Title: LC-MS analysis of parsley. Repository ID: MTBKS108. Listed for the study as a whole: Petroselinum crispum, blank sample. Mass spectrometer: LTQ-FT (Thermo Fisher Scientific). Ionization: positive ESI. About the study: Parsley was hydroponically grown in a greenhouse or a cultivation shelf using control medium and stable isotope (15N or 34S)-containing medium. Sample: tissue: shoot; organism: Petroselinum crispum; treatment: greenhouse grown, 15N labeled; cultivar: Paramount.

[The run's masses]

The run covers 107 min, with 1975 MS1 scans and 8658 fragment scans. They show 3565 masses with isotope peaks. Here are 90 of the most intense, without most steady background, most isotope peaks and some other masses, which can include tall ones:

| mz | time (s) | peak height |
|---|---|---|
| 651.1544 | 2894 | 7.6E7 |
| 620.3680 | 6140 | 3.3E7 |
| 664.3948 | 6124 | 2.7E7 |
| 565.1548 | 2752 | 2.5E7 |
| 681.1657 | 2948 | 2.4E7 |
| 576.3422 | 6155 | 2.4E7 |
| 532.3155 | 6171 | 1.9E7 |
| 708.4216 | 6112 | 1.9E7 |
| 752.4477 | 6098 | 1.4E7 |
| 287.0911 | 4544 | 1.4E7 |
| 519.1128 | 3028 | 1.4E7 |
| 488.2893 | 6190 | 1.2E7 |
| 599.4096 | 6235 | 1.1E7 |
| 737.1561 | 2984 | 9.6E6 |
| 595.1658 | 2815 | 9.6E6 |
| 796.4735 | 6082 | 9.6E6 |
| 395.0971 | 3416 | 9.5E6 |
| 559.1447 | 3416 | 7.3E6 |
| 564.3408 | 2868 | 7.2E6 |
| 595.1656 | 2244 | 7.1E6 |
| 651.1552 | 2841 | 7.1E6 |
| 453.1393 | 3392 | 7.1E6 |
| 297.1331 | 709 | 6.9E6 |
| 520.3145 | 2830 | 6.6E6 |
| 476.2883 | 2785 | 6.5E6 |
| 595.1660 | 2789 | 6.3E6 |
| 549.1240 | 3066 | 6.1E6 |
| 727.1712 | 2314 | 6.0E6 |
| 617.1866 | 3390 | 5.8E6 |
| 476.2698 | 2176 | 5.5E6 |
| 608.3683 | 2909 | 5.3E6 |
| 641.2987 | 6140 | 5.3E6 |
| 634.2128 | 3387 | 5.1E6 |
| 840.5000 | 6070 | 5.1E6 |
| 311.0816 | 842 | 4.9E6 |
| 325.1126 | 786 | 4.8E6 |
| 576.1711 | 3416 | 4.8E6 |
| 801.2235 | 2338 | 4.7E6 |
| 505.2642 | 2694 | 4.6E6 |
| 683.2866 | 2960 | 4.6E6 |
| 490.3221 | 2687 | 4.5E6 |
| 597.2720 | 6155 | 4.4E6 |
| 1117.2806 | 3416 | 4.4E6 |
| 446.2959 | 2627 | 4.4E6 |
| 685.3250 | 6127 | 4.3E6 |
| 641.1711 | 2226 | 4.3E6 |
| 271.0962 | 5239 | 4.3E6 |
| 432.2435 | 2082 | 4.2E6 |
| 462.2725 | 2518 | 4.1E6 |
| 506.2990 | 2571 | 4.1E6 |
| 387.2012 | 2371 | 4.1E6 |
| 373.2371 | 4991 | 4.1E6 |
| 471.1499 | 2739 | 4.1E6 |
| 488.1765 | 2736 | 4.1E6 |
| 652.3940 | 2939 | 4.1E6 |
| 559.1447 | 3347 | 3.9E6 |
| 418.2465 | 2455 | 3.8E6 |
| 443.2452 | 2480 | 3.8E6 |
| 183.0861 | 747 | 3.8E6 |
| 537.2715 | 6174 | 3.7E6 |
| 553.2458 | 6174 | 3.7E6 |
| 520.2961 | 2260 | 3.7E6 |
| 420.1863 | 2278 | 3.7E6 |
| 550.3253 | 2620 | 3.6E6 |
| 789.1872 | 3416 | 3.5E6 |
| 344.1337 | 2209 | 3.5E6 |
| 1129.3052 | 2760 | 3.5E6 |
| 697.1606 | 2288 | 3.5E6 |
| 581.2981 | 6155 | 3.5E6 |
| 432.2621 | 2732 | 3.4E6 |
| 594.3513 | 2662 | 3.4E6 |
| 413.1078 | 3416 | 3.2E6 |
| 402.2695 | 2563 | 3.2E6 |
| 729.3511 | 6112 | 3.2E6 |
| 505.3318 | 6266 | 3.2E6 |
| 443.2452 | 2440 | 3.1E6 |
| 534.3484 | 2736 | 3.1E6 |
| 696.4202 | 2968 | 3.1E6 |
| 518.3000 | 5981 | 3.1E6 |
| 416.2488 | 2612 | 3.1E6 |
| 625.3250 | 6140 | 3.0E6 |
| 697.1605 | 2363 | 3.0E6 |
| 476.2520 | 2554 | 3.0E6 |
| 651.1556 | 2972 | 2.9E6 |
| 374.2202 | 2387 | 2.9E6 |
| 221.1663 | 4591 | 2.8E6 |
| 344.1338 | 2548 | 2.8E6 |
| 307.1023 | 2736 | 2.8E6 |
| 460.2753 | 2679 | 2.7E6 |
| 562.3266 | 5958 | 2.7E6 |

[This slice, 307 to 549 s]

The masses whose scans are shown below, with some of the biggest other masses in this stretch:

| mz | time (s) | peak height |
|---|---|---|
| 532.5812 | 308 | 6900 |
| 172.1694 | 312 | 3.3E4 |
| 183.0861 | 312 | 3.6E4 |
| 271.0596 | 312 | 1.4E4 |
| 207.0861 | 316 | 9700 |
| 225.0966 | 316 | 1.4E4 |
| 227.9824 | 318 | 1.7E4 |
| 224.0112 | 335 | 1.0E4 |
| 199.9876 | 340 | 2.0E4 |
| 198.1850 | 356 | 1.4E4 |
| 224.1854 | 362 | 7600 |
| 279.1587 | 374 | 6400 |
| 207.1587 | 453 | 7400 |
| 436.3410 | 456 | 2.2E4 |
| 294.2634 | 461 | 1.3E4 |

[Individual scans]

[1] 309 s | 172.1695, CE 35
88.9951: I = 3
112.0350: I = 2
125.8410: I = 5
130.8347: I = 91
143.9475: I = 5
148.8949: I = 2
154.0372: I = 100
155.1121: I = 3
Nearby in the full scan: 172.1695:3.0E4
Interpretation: Tentative composition C10H22NO+. This scan alone may not settle the call. Much of the strong signal is not assigned to this ion.

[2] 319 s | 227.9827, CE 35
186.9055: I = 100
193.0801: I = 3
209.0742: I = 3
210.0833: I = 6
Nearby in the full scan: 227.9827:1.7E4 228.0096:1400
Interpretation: Reads as inorganic or metal-containing ion. This scan alone may not settle the call. Estimated probability 0.78.

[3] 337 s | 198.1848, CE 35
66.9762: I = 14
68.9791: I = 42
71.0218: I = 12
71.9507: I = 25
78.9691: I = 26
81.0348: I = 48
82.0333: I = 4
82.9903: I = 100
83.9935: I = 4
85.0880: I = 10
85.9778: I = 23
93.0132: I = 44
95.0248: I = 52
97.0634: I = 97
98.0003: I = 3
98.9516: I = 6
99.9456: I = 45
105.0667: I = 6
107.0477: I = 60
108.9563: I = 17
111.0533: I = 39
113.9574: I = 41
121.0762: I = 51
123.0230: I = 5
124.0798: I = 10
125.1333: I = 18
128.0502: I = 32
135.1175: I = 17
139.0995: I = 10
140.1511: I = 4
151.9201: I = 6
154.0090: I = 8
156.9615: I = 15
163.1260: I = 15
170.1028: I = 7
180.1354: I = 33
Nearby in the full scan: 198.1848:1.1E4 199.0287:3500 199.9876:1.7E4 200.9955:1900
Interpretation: Tentative composition C12H24NO+. Much of the strong signal is not assigned to this ion.

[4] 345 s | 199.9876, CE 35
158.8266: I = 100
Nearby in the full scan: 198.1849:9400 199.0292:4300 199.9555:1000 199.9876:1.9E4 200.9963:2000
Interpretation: Reads as inorganic or metal-containing ion. This scan alone may not settle the call. Estimated probability 0.78.

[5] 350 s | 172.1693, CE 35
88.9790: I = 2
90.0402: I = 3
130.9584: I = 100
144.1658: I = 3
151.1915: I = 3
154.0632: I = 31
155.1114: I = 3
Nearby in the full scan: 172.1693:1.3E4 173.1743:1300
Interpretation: Tentative composition C10H22NO+. Much of the strong signal is not assigned to this ion.

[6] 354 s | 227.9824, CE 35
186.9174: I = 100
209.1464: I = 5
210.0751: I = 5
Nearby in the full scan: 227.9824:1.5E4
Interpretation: Reads as inorganic or metal-containing ion. This scan alone may not settle the call. Estimated probability 0.78.

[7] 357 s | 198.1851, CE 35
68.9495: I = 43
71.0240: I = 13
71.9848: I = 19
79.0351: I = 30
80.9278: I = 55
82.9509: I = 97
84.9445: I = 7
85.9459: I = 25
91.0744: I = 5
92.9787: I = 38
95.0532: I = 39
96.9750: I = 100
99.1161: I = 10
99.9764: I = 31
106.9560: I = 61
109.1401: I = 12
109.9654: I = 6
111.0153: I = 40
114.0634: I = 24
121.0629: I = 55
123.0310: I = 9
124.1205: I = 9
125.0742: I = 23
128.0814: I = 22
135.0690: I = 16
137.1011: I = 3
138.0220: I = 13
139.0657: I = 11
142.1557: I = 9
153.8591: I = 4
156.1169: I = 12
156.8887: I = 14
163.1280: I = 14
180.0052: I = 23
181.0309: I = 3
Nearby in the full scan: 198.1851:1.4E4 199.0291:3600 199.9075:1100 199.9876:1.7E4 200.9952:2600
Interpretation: Tentative composition C12H24NO+. Much of the strong signal is not assigned to this ion.

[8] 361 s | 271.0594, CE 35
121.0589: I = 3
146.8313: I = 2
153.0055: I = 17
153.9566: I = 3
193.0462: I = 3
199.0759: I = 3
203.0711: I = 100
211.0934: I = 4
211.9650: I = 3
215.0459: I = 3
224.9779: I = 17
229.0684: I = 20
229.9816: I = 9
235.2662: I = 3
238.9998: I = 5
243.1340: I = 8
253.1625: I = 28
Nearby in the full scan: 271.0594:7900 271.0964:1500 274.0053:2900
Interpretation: Tentative composition C15H11O5+. Estimated probability 0.66.

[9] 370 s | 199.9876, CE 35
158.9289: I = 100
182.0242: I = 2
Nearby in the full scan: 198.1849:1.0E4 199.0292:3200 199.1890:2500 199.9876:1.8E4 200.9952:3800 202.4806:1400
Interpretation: Reads as inorganic or metal-containing ion. Estimated probability 0.65.

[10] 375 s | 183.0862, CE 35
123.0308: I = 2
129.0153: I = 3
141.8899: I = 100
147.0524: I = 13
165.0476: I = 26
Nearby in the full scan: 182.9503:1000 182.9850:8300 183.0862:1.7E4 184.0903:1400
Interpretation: Tentative composition C6H15O6+. Much of the strong signal is not assigned to this ion.

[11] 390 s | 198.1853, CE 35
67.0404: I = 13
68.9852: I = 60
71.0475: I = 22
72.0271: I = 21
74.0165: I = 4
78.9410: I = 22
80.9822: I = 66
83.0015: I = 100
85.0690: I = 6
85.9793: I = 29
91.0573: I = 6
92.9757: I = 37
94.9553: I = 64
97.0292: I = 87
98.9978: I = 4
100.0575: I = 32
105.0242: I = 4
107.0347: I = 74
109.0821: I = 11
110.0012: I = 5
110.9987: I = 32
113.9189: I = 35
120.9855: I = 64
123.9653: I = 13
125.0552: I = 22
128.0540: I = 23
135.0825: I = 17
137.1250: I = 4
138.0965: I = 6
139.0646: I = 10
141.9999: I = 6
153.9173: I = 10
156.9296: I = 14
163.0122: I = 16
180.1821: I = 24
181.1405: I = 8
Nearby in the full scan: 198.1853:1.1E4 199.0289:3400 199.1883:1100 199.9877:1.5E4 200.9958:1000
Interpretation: Tentative composition C12H24NO+. Much of the strong signal is not assigned to this ion.

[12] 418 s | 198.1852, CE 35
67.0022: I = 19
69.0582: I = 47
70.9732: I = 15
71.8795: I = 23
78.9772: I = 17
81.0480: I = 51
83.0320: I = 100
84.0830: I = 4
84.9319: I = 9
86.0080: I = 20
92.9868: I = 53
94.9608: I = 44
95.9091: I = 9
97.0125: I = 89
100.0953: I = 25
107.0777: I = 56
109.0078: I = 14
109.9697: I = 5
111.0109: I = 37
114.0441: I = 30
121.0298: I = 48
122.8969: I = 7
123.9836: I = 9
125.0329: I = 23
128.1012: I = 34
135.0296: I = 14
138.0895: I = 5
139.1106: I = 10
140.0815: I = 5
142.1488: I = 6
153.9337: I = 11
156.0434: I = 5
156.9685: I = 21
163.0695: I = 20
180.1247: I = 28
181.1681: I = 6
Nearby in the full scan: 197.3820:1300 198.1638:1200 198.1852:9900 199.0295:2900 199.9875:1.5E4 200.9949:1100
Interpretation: Tentative composition C12H24NO+. Much of the strong signal is not assigned to this ion.

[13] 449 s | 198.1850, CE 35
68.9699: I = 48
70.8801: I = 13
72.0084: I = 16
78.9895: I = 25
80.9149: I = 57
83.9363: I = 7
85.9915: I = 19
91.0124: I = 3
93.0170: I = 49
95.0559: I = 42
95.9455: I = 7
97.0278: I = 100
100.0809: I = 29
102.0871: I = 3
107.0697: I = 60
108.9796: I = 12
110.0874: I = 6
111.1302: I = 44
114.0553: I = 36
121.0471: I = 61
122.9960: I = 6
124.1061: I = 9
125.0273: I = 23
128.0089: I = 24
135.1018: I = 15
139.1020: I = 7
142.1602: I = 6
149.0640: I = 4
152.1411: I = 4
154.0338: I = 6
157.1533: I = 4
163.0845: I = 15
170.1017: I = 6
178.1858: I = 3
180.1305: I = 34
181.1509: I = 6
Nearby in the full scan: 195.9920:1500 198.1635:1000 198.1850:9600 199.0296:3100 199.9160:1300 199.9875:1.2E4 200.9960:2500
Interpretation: Tentative composition C12H24NO+. Much of the strong signal is not assigned to this ion.

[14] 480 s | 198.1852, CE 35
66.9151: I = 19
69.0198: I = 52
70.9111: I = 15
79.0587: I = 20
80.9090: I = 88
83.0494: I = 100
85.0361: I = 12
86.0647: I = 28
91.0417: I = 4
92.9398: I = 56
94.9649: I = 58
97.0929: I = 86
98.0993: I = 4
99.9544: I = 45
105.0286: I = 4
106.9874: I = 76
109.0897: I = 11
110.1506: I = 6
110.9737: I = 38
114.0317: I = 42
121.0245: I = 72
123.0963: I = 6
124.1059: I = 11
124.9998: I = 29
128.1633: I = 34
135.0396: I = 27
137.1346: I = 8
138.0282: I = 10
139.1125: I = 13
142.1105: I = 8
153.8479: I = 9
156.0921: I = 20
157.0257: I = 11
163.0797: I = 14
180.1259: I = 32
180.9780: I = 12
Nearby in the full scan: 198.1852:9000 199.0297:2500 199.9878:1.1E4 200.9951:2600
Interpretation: Tentative composition C12H24NO+. Much of the strong signal is not assigned to this ion.

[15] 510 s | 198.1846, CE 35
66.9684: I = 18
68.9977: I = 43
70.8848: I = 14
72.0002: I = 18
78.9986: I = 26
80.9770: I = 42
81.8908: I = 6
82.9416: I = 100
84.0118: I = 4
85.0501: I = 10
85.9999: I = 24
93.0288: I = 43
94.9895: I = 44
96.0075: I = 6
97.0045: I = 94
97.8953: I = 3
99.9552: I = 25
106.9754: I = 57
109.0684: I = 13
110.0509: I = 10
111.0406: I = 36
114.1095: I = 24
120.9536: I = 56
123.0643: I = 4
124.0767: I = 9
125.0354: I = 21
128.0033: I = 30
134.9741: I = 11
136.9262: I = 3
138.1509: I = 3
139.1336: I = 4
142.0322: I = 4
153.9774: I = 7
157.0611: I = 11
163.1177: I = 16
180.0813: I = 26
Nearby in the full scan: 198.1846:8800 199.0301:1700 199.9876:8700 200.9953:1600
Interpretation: No annotation.

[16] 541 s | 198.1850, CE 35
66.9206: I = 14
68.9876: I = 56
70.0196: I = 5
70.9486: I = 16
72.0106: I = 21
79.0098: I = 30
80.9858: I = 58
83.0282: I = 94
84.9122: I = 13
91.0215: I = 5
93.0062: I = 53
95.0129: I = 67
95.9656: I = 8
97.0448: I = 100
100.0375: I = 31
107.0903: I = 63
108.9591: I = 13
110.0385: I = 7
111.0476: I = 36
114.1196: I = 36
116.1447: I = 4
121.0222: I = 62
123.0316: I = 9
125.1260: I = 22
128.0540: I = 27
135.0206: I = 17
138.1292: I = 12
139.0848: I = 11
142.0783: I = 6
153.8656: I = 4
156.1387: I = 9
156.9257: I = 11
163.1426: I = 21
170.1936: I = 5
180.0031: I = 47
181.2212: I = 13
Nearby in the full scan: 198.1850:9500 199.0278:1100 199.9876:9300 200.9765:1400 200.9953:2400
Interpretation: Tentative composition C12H24NO+. Much of the strong signal is not assigned to this ion.

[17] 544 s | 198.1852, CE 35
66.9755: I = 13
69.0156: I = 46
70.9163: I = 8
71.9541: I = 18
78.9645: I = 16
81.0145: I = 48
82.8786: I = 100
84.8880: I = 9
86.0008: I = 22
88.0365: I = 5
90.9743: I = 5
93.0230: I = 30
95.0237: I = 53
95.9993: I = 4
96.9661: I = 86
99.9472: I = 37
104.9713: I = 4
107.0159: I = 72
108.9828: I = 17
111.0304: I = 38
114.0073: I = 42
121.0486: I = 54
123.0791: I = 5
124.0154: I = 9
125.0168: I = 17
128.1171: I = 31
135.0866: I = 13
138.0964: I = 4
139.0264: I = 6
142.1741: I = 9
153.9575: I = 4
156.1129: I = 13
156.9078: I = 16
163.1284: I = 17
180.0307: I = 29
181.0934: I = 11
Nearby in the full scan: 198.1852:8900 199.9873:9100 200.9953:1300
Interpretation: Tentative composition C12H24NO+. Much of the strong signal is not assigned to this ion.

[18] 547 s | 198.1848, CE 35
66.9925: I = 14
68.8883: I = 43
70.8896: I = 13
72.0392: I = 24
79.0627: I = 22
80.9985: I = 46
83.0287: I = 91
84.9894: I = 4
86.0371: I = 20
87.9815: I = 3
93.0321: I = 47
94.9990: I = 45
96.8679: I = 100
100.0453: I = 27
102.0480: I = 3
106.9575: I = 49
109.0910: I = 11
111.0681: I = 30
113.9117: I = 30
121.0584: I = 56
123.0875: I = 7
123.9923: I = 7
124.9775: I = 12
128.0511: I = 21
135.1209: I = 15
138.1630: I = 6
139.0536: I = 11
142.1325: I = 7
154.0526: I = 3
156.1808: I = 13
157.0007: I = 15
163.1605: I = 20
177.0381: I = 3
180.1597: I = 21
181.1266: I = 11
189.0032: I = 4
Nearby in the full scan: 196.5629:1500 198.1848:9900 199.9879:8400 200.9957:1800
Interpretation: Tentative composition C12H24NO+. Much of the strong signal is not assigned to this ion.

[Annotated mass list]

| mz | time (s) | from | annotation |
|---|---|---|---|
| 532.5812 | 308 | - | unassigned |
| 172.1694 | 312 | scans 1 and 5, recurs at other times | tentatively C10H22NO+ (the spectrum may be mixed) (perhaps background, or a peak's tail) |
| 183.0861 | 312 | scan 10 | tentatively C6H15O6+ (the spectrum may be mixed) |
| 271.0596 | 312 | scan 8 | tentatively C15H11O5+ |
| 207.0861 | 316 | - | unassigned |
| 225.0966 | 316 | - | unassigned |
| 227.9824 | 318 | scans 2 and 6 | probably an inorganic or metal-containing ion |
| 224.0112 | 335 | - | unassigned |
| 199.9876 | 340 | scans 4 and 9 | probably an inorganic or metal-containing ion |
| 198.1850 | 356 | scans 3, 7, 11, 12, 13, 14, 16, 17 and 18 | tentatively C12H24NO+ (the spectrum may be mixed) |
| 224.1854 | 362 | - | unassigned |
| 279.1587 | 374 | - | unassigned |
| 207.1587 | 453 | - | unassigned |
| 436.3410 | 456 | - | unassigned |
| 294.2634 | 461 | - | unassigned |